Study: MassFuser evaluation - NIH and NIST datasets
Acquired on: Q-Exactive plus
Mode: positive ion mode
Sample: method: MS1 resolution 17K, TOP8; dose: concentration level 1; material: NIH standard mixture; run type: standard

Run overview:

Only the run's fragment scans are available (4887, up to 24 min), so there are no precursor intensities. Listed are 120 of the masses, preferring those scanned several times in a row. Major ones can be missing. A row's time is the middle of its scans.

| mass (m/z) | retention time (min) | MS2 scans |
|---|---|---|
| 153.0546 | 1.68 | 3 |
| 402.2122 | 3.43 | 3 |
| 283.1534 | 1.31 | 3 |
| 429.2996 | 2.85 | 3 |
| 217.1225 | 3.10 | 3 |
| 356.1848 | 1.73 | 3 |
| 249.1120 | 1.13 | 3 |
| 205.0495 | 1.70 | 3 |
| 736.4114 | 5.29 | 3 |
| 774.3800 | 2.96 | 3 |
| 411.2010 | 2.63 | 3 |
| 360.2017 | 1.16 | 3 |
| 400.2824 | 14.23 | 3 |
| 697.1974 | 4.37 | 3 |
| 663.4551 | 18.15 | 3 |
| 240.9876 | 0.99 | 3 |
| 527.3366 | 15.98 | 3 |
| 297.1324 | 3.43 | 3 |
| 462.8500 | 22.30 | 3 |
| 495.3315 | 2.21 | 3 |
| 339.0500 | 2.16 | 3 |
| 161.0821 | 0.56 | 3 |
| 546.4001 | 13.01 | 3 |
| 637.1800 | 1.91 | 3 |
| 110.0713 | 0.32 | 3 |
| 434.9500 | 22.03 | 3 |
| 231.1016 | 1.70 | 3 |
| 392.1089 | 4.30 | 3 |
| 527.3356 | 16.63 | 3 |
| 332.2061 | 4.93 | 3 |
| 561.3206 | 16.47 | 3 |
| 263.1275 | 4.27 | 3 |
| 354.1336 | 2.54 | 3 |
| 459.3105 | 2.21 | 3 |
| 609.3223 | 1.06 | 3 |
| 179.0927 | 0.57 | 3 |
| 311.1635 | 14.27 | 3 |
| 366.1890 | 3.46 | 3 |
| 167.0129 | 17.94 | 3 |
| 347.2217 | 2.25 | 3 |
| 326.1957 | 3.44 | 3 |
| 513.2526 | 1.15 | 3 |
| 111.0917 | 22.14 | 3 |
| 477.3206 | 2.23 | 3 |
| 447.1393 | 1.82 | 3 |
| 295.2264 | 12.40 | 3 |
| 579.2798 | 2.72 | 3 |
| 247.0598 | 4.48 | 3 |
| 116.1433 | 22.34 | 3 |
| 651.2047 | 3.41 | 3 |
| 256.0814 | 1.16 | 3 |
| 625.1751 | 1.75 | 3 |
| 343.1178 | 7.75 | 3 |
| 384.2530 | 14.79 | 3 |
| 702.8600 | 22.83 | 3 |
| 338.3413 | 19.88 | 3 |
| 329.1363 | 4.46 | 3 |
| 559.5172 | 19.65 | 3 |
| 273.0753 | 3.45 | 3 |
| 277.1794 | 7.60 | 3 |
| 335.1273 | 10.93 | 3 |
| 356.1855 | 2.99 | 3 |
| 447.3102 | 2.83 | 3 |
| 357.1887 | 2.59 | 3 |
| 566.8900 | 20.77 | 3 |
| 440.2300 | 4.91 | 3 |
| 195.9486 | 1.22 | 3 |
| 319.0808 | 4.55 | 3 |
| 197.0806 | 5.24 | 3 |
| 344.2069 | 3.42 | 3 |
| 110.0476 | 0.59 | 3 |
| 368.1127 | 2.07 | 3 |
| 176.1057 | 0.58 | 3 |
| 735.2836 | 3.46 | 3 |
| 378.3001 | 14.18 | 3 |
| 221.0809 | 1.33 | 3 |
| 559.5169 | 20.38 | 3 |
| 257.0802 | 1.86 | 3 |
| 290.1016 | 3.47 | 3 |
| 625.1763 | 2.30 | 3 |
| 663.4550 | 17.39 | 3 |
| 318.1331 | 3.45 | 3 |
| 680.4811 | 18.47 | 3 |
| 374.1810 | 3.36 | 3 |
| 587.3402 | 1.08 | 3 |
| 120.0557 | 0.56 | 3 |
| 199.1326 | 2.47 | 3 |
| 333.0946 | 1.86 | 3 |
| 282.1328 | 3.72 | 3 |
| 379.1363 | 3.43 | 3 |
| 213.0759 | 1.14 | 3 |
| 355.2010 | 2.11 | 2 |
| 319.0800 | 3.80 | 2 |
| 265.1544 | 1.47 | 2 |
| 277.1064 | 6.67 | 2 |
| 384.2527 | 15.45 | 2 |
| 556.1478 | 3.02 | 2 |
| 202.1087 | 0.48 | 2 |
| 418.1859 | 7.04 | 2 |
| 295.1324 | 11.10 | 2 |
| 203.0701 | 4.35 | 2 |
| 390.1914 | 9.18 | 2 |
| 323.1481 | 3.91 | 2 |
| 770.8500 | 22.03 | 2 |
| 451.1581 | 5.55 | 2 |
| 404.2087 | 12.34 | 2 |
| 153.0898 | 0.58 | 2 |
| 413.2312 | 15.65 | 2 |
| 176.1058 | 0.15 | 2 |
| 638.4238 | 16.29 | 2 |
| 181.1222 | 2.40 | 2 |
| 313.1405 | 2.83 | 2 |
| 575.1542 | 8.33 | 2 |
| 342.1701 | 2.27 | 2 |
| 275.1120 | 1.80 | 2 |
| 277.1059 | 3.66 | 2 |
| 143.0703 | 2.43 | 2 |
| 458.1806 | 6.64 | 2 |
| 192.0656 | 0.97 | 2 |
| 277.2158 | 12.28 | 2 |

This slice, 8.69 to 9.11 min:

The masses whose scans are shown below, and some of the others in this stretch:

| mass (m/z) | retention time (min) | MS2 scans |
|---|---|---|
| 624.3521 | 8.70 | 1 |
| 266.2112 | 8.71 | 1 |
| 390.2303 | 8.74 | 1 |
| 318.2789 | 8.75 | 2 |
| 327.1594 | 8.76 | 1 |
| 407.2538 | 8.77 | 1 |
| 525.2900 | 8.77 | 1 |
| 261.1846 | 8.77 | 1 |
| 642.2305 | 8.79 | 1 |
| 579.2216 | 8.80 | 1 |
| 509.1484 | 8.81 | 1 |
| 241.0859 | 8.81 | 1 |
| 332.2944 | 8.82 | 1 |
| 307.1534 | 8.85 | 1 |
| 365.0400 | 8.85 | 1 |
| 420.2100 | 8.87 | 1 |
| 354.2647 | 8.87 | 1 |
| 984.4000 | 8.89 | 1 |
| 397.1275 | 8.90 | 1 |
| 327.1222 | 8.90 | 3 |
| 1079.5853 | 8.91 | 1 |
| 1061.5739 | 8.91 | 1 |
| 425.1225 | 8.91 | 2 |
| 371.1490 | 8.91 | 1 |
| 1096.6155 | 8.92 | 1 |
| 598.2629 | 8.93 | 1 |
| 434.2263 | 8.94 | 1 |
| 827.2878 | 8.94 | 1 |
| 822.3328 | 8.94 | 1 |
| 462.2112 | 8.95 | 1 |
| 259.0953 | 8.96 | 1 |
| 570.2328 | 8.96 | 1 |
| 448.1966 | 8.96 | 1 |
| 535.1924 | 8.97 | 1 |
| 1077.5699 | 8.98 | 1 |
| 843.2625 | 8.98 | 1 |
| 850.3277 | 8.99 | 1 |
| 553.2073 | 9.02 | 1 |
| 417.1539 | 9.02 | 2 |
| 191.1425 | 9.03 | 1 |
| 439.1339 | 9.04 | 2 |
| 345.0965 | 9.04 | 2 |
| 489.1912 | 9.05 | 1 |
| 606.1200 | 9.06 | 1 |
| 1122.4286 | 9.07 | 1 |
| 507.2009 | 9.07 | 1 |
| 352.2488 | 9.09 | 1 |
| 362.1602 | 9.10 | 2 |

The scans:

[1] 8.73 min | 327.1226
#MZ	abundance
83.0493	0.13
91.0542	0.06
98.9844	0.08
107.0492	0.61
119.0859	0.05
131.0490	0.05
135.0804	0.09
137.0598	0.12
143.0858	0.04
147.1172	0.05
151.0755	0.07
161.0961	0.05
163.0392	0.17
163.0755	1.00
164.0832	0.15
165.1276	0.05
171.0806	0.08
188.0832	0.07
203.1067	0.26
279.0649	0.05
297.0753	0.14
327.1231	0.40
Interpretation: Best ion formula, uncertain: C19H19O5+. May be an in-source fragment.
Peak formulas, by exact mass:
83.0493 C5H7O+
91.0542 C7H7+
107.0492 C7H7O+
119.0859 C9H11+
131.0490 C9H7O+
135.0804 C9H11O+
137.0598 C8H9O2+
143.0858 C11H11+
147.1172 C11H15+
151.0755 C9H11O2+
161.0961 C11H13O+
163.0392 C9H7O3+
163.0755 C10H11O2+
164.0832 C10H12O2+•
171.0806 C12H11O+
203.1067 C13H15O2+
279.0649 C17H11O4+
297.0753 C17H13O5+
327.1231 C19H19O5+ precursor

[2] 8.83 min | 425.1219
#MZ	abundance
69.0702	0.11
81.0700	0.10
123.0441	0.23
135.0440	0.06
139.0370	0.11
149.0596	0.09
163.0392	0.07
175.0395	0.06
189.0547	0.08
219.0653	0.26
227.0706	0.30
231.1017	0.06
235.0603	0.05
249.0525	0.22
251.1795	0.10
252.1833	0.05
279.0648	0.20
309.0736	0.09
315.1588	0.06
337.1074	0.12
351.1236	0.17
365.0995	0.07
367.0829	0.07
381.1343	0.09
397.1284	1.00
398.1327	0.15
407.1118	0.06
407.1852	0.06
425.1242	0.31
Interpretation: Best ion formula, uncertain: C23H21O8+. A better scan would help confirm this.
Peak formulas, by exact mass:
69.0702 C5H9+
81.0700 C6H9+
123.0441 C7H7O2+
135.0440 C8H7O2+
149.0596 C9H9O2+
163.0392 C9H7O3+
175.0395 C10H7O3+
189.0547 C11H9O3+
219.0653 C12H11O4+
227.0706 C14H11O3+
231.1017 C14H15O3+
235.0603 C12H11O5+
279.0648 C17H11O4+
337.1074 C20H17O5+
351.1236 C21H19O5+
367.0829 C20H15O7+
381.1343 C22H21O6+
397.1284 C22H21O7+
407.1118 C23H19O7+
425.1242 C23H21O8+ precursor

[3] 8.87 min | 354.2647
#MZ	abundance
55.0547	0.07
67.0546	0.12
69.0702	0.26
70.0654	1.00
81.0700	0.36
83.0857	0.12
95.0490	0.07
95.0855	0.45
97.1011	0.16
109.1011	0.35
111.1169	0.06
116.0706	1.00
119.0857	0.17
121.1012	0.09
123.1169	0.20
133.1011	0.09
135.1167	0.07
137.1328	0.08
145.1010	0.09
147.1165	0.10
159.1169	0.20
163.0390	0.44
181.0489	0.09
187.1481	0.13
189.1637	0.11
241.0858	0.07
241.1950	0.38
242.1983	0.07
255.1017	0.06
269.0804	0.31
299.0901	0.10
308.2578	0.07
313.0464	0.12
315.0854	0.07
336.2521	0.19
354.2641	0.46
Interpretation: Best ion formula, uncertain: C20H36NO4+.
Peak formulas, by exact mass:
55.0547 C4H7+
67.0546 C5H7+
69.0702 C5H9+
70.0654 C4H8N+
81.0700 C6H9+
83.0857 C6H11+
95.0490 C6H7O+
95.0855 C7H11+
97.1011 C7H13+
109.1011 C8H13+
111.1169 C8H15+
116.0706 C5H10NO2+
119.0857 C9H11+
121.1012 C9H13+
123.1169 C9H15+
133.1011 C10H13+
135.1167 C10H15+
137.1328 C10H17+
145.1010 C11H13+
147.1165 C11H15+
159.1169 C12H15+
163.0390 C9H7O3+
181.0489 C9H9O4+
187.1481 C14H19+
189.1637 C14H21+
241.1950 C18H25+
308.2578 C19H34NO2+
336.2521 C20H34NO3+
354.2641 C20H36NO4+ precursor

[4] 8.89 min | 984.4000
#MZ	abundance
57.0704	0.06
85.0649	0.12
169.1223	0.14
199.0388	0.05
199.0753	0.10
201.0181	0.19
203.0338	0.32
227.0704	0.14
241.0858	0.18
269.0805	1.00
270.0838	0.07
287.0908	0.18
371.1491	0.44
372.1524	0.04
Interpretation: Small ions: 85.0649 C5H9O+, 57.0704 C4H9+. Formula: undetermined. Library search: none.

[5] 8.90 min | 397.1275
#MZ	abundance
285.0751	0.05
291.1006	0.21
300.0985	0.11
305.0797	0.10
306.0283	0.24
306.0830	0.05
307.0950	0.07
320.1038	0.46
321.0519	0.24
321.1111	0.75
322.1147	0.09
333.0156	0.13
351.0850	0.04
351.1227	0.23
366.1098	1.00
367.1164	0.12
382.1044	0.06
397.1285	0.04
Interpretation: Likely formula C22H20O7 ([M+H]+, ion C22H21O7+). Likely class: Lignan lactones.
Peak formulas, by exact mass:
285.0751 C16H13O5+
291.1006 C19H15O3+
300.0985 C17H16O5+•
305.0797 C19H13O4+
307.0950 C19H15O4+
320.1038 C20H16O4+•
321.1111 C20H17O4+
351.0850 C20H15O6+
351.1227 C21H19O5+
366.1098 C21H18O6+•
367.1164 C21H19O6+
397.1285 C22H21O7+ precursor
Possible structures (probability):
COc1cc2c(c(OC)c1OC)-c1cc3c(cc1C=C1COC(=O)C1C2)OCO3 as [M+H]+ (in silico) 0.13
COc1cc2c(c(OC)c1OC)-c1cc3c(cc1C(O)C1COC(=O)C1C2)OCO3 as [M+H-H2O]+ 0.07
COc1cc2c(c(OC)c1OC)-c1cc3c(cc1C1C4COC(=O)C4C21)OCO3 as [M+H]+ 0.07
COc1cc2c(c(OC)c1OC)-c1cc3c(cc1C=C1C(=O)OCC1C2)OCO3 as [M+H]+ (in silico) 0.04
other 0.69

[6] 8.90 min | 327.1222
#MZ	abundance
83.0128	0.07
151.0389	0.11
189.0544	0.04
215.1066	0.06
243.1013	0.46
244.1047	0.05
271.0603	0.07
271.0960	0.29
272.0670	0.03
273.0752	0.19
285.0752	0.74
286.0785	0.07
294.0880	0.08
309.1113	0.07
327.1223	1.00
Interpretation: C19H18O5, [M+H]+: Unguinol or an isomer (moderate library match). CC=C(C)c1cc(O)c(C)c2c1Oc1cc(O)cc(C)c1C(=O)O2. (Depsides and depsidones).
Peak formulas, by exact mass:
83.0128 C4H3O2+
151.0389 C8H7O3+
189.0544 C11H9O3+
215.1066 C14H15O2+
243.1013 C15H15O3+
271.0603 C15H11O5+
271.0960 C16H15O4+
273.0752 C15H13O5+
285.0752 C16H13O5+
294.0880 C18H14O4+•
309.1113 C19H17O4+
327.1223 C19H19O5+ precursor

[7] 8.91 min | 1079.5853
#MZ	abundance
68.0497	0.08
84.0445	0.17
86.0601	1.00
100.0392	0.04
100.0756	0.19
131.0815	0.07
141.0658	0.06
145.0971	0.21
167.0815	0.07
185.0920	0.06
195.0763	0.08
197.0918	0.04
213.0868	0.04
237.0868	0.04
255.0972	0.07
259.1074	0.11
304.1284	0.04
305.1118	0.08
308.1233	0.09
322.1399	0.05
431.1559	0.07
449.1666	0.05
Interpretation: C51H82N8O17, seen as [M+H]+. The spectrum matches Pneumocandin A0, CCC(C)CC(C)CCCCCCCCC(O)=NC1CC(O)C(O)N=C(O)C2C(O)C(C)CN2C(=O)C(C(O)CC(=N)O)N=C(O)C(C(O)C(O)c2ccc(O)cc2)N=C(O)C2CC(O)CN2C(=O)C(C(C)O)N=C1O (MSI level 2). Branching and double-bond position are not determined by this spectrum. Compound class: Carboxylic acids and derivatives.
Peak formulas, by exact mass:
84.0445 C4H6NO+
86.0601 C4H8NO+
100.0392 C4H6NO2+
100.0756 C5H10NO+
131.0815 C5H11N2O2+
141.0658 C6H9N2O2+
145.0971 C6H13N2O2+
167.0815 C8H11N2O2+
185.0920 C8H13N2O3+
195.0763 C9H11N2O3+
197.0918 C9H13N2O3+
213.0868 C9H13N2O4+
237.0868 C11H13N2O4+
255.0972 C11H15N2O5+
259.1074 C14H15N2O3+
308.1233 C14H18N3O5+

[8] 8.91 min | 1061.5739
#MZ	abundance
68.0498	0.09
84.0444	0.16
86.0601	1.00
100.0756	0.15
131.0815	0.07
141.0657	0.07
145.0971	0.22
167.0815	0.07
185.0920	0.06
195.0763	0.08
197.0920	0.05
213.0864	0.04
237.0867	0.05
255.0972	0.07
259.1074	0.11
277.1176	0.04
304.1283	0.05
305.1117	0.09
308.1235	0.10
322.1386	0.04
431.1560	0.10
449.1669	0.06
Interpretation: Elutes with scan 7, and together they fit one molecule, C51H82N8O17, as [M+H]+ there and [M+H-H2O]+ here. Tentatively Pneumocandin A0, CCC(C)CC(C)CCCCCCCCC(=O)NC1CC(O)C(O)NC(=O)C2C(O)C(C)CN2C(=O)C(C(O)CC(N)=O)NC(=O)C(C(O)C(O)c2ccc(O)cc2)NC(=O)C2CC(O)CN2C(=O)C(C(C)O)NC1=O or a related isomer (C51H82N8O17, [M+H-H2O]+). Likely class: Carboxylic acids and derivatives.
Peak formulas, by exact mass:
68.0498 C4H6N+
84.0444 C4H6NO+
86.0601 C4H8NO+
100.0756 C5H10NO+
131.0815 C5H11N2O2+
141.0657 C6H9N2O2+
145.0971 C6H13N2O2+
167.0815 C8H11N2O2+
185.0920 C8H13N2O3+
195.0763 C9H11N2O3+
197.0920 C9H13N2O3+
213.0864 C9H13N2O4+
237.0867 C11H13N2O4+
255.0972 C11H15N2O5+
259.1074 C14H15N2O3+
277.1176 C14H17N2O4+
304.1283 C15H18N3O4+
308.1235 C14H18N3O5+

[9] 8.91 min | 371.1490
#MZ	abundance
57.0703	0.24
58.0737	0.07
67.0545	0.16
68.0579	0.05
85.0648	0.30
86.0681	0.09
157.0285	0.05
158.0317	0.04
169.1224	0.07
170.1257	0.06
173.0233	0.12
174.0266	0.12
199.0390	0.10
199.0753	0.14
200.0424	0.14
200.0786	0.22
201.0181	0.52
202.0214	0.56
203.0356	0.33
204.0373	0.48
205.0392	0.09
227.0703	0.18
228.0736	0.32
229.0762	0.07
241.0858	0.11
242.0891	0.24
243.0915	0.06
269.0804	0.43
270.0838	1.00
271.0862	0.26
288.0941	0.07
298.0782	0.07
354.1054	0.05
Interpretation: Ion formula C21H23O6+; adduct and structure open. Some main peaks are unassigned, so the spectrum may be mixed.

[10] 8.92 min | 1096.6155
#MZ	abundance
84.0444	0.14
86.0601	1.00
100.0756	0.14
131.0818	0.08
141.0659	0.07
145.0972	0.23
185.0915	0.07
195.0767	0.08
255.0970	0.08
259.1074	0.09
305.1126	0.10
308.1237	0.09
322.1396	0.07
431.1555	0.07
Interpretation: Comes out with scan 7, and the two masses fit one molecule, C51H82N8O17, as [M+H]+ there and [M+NH4]+ here. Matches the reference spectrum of Pneumocandin A0. Formula C51H82N8O17, ion [M+NH4]+, structure CCC(C)CC(C)CCCCCCCCC(O)=NC1CC(O)C(O)N=C(O)C2C(O)C(C)CN2C(=O)C(C(O)CC(=N)O)N=C(O)C(C(O)C(O)c2ccc(O)cc2)N=C(O)C2CC(O)CN2C(=O)C(C(C)O)N=C1O. Chain isomers are possible. Class: Carboxylic acids and derivatives.
Peak formulas, by exact mass:
84.0444 C4H6NO+
86.0601 C4H8NO+
100.0756 C5H10NO+
131.0818 C5H11N2O2+
141.0659 C6H9N2O2+
145.0972 C6H13N2O2+
185.0915 C8H13N2O3+
195.0767 C9H11N2O3+
255.0970 C11H15N2O5+
259.1074 C14H15N2O3+
305.1126 C15H17N2O5+

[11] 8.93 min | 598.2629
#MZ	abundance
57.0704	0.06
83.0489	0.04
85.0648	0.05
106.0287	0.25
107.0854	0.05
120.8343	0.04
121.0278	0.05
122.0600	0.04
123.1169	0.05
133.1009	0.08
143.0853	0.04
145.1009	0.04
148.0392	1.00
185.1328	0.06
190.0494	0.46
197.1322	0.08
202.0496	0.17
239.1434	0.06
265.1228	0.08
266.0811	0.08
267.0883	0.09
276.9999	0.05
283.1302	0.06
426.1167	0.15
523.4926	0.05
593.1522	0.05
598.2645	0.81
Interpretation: Tentatively Pyripyropene B, CCC(=O)OCC1(C)C(OC(C)=O)CCC2(C)C1CC(OC(C)=O)C1(C)Oc3cc(-c4cccnc4)oc(=O)c3C(O)C21 or a related isomer (C32H39NO10, [M+H]+). Likely class: Steroids and steroid derivatives.
Peak formulas, by exact mass:
57.0704 C4H9+
83.0489 C5H7O+
85.0648 C5H9O+
106.0287 C6H4NO+
107.0854 C8H11+
121.0278 C7H5O2+
122.0600 C7H8NO+
123.1169 C9H15+
133.1009 C10H13+
143.0853 C11H11+
145.1009 C11H13+
148.0392 C8H6NO2+
185.1328 C14H17+
190.0494 C10H8NO3+
197.1322 C15H17+
202.0496 C11H8NO3+
239.1434 C17H19O+
265.1228 C18H17O2+
266.0811 C16H12NO3+
426.1167 C22H20NO8+
598.2645 C32H40NO10+ precursor
Possible structures for C32H39NO10 [M+H]+ (probability):
Pyripyropene B, CCC(=O)OCC1(C)C(OC(C)=O)CCC2(C)C1CC(OC(C)=O)C1(C)Oc3cc(-c4cccnc4)oc(=O)c3C(O)C21 0.20
Pyripyropene C, CCC(=O)OC1CC2C(C)(COC(C)=O)C(OC(C)=O)CCC2(C)C2C(O)c3c(cc(-c4cccnc4)oc3=O)OC12C 0.13
Pyripyropene D, CCC(=O)OC1CCC2(C)C(CC(OC(C)=O)C3(C)Oc4cc(-c5cccnc5)oc(=O)c4C(O)C23)C1(C)COC(C)=O 0.13
CCC(=O)OCC1(COC(C)=O)C(OC(C)=O)CCC2(C)C3C(O)c4c(cc(-c5cccnc5)oc4=O)OC3(C)CCC21 0.07
other 0.47

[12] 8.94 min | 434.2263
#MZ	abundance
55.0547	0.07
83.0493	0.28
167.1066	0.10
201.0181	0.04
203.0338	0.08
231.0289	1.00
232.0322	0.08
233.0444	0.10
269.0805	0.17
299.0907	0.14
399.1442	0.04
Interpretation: Small ions: 83.0493 C5H7O+, 55.0547 C4H7+. Formula: undetermined. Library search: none.

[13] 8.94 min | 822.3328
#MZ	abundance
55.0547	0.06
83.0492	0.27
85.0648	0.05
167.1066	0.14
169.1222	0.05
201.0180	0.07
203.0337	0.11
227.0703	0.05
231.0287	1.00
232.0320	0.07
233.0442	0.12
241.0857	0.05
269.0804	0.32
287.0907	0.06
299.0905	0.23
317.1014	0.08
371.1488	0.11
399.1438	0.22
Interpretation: Small ions: 83.0492 C5H7O+, 55.0547 C4H7+. Formula: undetermined. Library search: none.

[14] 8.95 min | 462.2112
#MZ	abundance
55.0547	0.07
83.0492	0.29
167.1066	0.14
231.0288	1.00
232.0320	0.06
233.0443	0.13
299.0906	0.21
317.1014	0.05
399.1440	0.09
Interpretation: Likely formula C24H28O8 ([M+NH4]+, ion C24H32NO8+). Likely class: Coumarins and derivatives.
Peak formulas, by exact mass:
55.0547 C4H7+
83.0492 C5H7O+
167.1066 C10H15O2+
231.0288 C12H7O5+
233.0443 C12H9O5+
299.0906 C17H15O5+
317.1014 C17H17O6+
399.1440 C22H23O7+
Possible structures for C24H28O8 [M+NH4]+ (probability):
CC=C(C)C(=O)OC(COc1c2occc2c(OC)c2ccc(=O)oc12)C(C)(C)OCC (in silico) 0.20
other 0.80

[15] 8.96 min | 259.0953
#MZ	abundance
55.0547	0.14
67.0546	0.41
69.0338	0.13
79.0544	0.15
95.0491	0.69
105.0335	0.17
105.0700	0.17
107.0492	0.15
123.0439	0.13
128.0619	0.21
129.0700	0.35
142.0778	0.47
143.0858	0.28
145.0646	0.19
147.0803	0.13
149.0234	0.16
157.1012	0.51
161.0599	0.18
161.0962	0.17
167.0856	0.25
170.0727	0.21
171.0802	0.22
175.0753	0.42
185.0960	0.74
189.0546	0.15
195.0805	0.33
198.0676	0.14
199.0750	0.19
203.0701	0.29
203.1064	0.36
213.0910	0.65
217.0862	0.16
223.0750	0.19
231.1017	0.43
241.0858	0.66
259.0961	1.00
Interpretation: Ion formula C15H15O4+; adduct and structure open.
Peak formulas, by exact mass:
55.0547 C4H7+
67.0546 C5H7+
69.0338 C4H5O+
79.0544 C6H7+
95.0491 C6H7O+
105.0335 C7H5O+
105.0700 C8H9+
107.0492 C7H7O+
123.0439 C7H7O2+
128.0619 C10H8+•
129.0700 C10H9+
142.0778 C11H10+•
143.0858 C11H11+
145.0646 C10H9O+
147.0803 C10H11O+
149.0234 C8H5O3+
157.1012 C12H13+
161.0599 C10H9O2+
161.0962 C11H13O+
167.0856 C13H11+
170.0727 C12H10O+•
171.0802 C12H11O+
175.0753 C11H11O2+
185.0960 C13H13O+
189.0546 C11H9O3+
195.0805 C14H11O+
198.0676 C13H10O2+•
199.0750 C13H11O2+
203.0701 C12H11O3+
203.1064 C13H15O2+
213.0910 C14H13O2+
217.0862 C13H13O3+
223.0750 C15H11O2+
231.1017 C14H15O3+
241.0858 C15H13O3+
259.0961 C15H15O4+ precursor

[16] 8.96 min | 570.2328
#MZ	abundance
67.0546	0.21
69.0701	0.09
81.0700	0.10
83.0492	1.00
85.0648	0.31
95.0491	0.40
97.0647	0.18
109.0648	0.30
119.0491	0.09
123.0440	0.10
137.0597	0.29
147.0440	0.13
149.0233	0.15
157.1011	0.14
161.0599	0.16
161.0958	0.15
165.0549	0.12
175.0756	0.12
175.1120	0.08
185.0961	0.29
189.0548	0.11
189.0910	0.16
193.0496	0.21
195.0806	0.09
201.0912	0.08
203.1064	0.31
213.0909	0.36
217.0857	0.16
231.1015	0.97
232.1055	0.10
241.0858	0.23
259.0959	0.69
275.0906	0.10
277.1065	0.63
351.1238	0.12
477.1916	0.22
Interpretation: Ion formula C30H36NO10+; adduct and structure open. Likely class: Naphthopyrans.
Peak formulas, by exact mass:
67.0546 C5H7+
69.0701 C5H9+
81.0700 C6H9+
83.0492 C5H7O+
85.0648 C5H9O+
95.0491 C6H7O+
97.0647 C6H9O+
109.0648 C7H9O+
119.0491 C8H7O+
123.0440 C7H7O2+
137.0597 C8H9O2+
147.0440 C9H7O2+
149.0233 C8H5O3+
157.1011 C12H13+
161.0599 C10H9O2+
161.0958 C11H13O+
165.0549 C9H9O3+
175.0756 C11H11O2+
175.1120 C12H15O+
185.0961 C13H13O+
189.0548 C11H9O3+
189.0910 C12H13O2+
193.0496 C10H9O4+
195.0806 C14H11O+
201.0912 C13H13O2+
203.1064 C13H15O2+
213.0909 C14H13O2+
217.0857 C13H13O3+
231.1015 C14H15O3+
241.0858 C15H13O3+
259.0959 C15H15O4+
275.0906 C15H15O5+
277.1065 C15H17O5+
351.1238 C21H19O5+
477.1916 C28H29O7+

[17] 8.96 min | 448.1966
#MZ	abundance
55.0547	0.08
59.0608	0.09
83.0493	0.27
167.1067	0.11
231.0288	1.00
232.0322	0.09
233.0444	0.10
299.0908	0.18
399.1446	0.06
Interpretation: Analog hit: [3-hydroxy-1-(4-methoxy-7-oxofuro[3,2-g]chromen-9-yl)oxy-3-methylbutan-2-yl] (E)-2-methylbut-2-enoate | CC=C(C)C(=O)OC(COc1c2occc2c(OC)c2ccc(=O)oc12)C(C)(C)O | [M+NH4]+ | delta +14.0157 | +CH2. Formula C23H26O8, [M+NH4]+. Treat the relationship as a lead only.
Peak formulas, by exact mass:
55.0547 C4H7+
83.0493 C5H7O+
167.1067 C10H15O2+
231.0288 C12H7O5+
233.0444 C12H9O5+
299.0908 C17H15O5+
399.1446 C22H23O7+

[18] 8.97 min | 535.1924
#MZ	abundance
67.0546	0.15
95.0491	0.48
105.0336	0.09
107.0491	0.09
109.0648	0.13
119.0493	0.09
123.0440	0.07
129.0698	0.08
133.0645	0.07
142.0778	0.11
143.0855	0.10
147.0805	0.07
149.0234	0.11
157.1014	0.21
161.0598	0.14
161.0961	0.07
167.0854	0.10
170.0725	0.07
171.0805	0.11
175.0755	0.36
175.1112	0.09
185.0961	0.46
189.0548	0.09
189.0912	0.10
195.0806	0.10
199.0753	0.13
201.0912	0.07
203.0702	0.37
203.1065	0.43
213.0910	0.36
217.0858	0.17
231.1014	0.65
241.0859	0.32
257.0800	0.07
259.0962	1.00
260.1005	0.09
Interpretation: Ion formula C30H31O9+; adduct and structure open. Likely class: Naphthopyrans.
Peak formulas, by exact mass:
67.0546 C5H7+
95.0491 C6H7O+
105.0336 C7H5O+
107.0491 C7H7O+
109.0648 C7H9O+
119.0493 C8H7O+
123.0440 C7H7O2+
129.0698 C10H9+
133.0645 C9H9O+
142.0778 C11H10+•
143.0855 C11H11+
147.0805 C10H11O+
149.0234 C8H5O3+
157.1014 C12H13+
161.0598 C10H9O2+
161.0961 C11H13O+
167.0854 C13H11+
171.0805 C12H11O+
175.0755 C11H11O2+
175.1112 C12H15O+
185.0961 C13H13O+
189.0548 C11H9O3+
189.0912 C12H13O2+
195.0806 C14H11O+
199.0753 C13H11O2+
201.0912 C13H13O2+
203.0702 C12H11O3+
203.1065 C13H15O2+
213.0910 C14H13O2+
217.0858 C13H13O3+
231.1014 C14H15O3+
241.0859 C15H13O3+
257.0800 C15H13O4+
259.0962 C15H15O4+

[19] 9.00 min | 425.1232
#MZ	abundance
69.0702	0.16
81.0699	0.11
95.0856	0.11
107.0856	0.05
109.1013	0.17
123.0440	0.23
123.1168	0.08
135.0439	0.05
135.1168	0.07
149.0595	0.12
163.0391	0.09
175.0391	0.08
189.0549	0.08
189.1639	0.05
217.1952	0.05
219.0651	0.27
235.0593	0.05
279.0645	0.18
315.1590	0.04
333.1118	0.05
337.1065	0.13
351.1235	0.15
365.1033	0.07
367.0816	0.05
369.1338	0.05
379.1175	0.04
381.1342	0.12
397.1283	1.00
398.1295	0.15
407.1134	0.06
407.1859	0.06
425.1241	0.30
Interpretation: Ion formula C23H21O8+; adduct and structure open. Likely class: Isoflavonoids. A better scan would help confirm this.
Peak formulas, by exact mass:
69.0702 C5H9+
81.0699 C6H9+
95.0856 C7H11+
107.0856 C8H11+
109.1013 C8H13+
123.0440 C7H7O2+
135.0439 C8H7O2+
149.0595 C9H9O2+
163.0391 C9H7O3+
175.0391 C10H7O3+
189.0549 C11H9O3+
219.0651 C12H11O4+
235.0593 C12H11O5+
279.0645 C17H11O4+
333.1118 C21H17O4+
337.1065 C20H17O5+
351.1235 C21H19O5+
365.1033 C21H17O6+
367.0816 C20H15O7+
369.1338 C21H21O6+
379.1175 C22H19O6+
381.1342 C22H21O6+
397.1283 C22H21O7+
407.1134 C23H19O7+
425.1241 C23H21O8+ precursor
Possible structures for C23H22O9 [M+H-H2O]+ (probability):
Villol, C=C(C)C1Cc2c(cc(O)c3c2OC2C(O)Oc4cc(OC)c(OC)cc4C2(O)C3=O)O1 0.23
other 0.77

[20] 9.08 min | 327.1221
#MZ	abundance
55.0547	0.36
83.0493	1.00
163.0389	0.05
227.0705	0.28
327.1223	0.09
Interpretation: Ion formula C19H19O5+; adduct and structure open. Likely class: Coumarins and derivatives.
Peak formulas, by exact mass:
55.0547 C4H7+
83.0493 C5H7O+
163.0389 C9H7O3+
227.0705 C14H11O3+
327.1223 C19H19O5+ precursor

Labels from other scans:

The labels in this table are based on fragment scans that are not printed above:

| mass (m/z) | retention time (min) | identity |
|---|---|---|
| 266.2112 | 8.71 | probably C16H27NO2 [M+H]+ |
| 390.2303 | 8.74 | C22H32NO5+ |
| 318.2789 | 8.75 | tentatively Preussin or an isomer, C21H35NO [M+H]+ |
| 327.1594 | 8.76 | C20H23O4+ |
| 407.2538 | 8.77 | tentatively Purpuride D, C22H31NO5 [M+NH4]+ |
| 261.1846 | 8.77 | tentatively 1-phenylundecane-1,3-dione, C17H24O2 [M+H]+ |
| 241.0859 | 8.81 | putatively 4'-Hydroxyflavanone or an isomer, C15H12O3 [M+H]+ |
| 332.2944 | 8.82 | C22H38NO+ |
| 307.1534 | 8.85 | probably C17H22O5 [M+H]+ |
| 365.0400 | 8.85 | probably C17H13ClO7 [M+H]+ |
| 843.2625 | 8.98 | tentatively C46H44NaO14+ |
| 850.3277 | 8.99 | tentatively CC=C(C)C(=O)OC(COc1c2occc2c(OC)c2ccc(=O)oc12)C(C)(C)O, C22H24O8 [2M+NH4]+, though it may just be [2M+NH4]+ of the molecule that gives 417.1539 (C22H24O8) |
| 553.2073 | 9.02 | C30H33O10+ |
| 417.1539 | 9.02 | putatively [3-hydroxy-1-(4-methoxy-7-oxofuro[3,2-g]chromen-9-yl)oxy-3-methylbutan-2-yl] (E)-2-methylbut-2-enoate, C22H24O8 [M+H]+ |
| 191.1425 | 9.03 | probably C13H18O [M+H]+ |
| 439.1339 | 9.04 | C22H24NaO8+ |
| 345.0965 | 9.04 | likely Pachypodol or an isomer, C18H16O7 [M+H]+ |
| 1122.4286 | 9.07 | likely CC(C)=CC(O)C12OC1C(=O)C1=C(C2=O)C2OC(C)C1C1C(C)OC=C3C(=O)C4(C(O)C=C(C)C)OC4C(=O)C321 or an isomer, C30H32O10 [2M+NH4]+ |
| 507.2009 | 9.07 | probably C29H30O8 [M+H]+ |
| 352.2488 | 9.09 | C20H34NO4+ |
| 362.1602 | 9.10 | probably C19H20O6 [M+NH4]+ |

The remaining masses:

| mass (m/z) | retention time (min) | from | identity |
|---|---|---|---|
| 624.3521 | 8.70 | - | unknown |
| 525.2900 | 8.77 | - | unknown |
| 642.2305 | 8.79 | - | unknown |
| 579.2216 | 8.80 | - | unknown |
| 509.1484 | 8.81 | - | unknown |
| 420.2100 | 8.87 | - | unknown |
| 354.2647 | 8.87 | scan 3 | tentatively C20H36NO4+ |
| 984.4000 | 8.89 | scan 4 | unknown |
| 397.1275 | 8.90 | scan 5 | probably C22H20O7 [M+H]+ |
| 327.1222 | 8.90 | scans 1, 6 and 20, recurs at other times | tentatively Unguinol or an isomer, C19H18O5 [M+H]+ (perhaps background, or a peak's tail) |
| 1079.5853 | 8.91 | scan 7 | putatively Pneumocandin A0 or an isomer, C51H82N8O17 [M+H]+ |
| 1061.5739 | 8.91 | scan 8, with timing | probably [M+H-H2O]+ of the molecule that gives 1079.5853 (putatively Pneumocandin A0 or an isomer) |
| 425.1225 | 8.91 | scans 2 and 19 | tentatively C23H21O8+ |
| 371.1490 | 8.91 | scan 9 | probably C21H23O6+ (the spectrum may be mixed) |
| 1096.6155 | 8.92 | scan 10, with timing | probably [M+NH4]+ of the molecule that gives 1079.5853 (putatively Pneumocandin A0 or an isomer) |
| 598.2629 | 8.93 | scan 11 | tentatively Pyripyropene B or an isomer, C32H39NO10 [M+H]+ |
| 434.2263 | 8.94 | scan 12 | unknown |
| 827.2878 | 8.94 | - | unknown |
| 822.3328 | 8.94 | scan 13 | unknown |
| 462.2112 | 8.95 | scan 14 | probably C24H28O8 [M+NH4]+ |
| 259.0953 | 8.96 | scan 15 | C15H15O4+ |
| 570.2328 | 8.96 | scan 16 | C30H36NO10+ |
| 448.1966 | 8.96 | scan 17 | probably C23H26O8 [M+NH4]+ |
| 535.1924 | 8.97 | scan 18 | C30H31O9+ |
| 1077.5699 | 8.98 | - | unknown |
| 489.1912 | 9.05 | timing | probably [M+H-H2O]+ of the molecule that gives 507.2009 (C29H30O8) |
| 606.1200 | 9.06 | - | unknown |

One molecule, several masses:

- At 8.91 min, 3 masses probably come from one molecule, putatively Pneumocandin A0 or an isomer (C51H82N8O17): 1079.5853 [M+H]+, 1096.6155 [M+NH4]+ and 1061.5739 [M+H-H2O]+.
- At 9.07 min, 2 masses probably come from one molecule, C29H30O8: 507.2009 [M+H]+ and 489.1912 [M+H-H2O]+.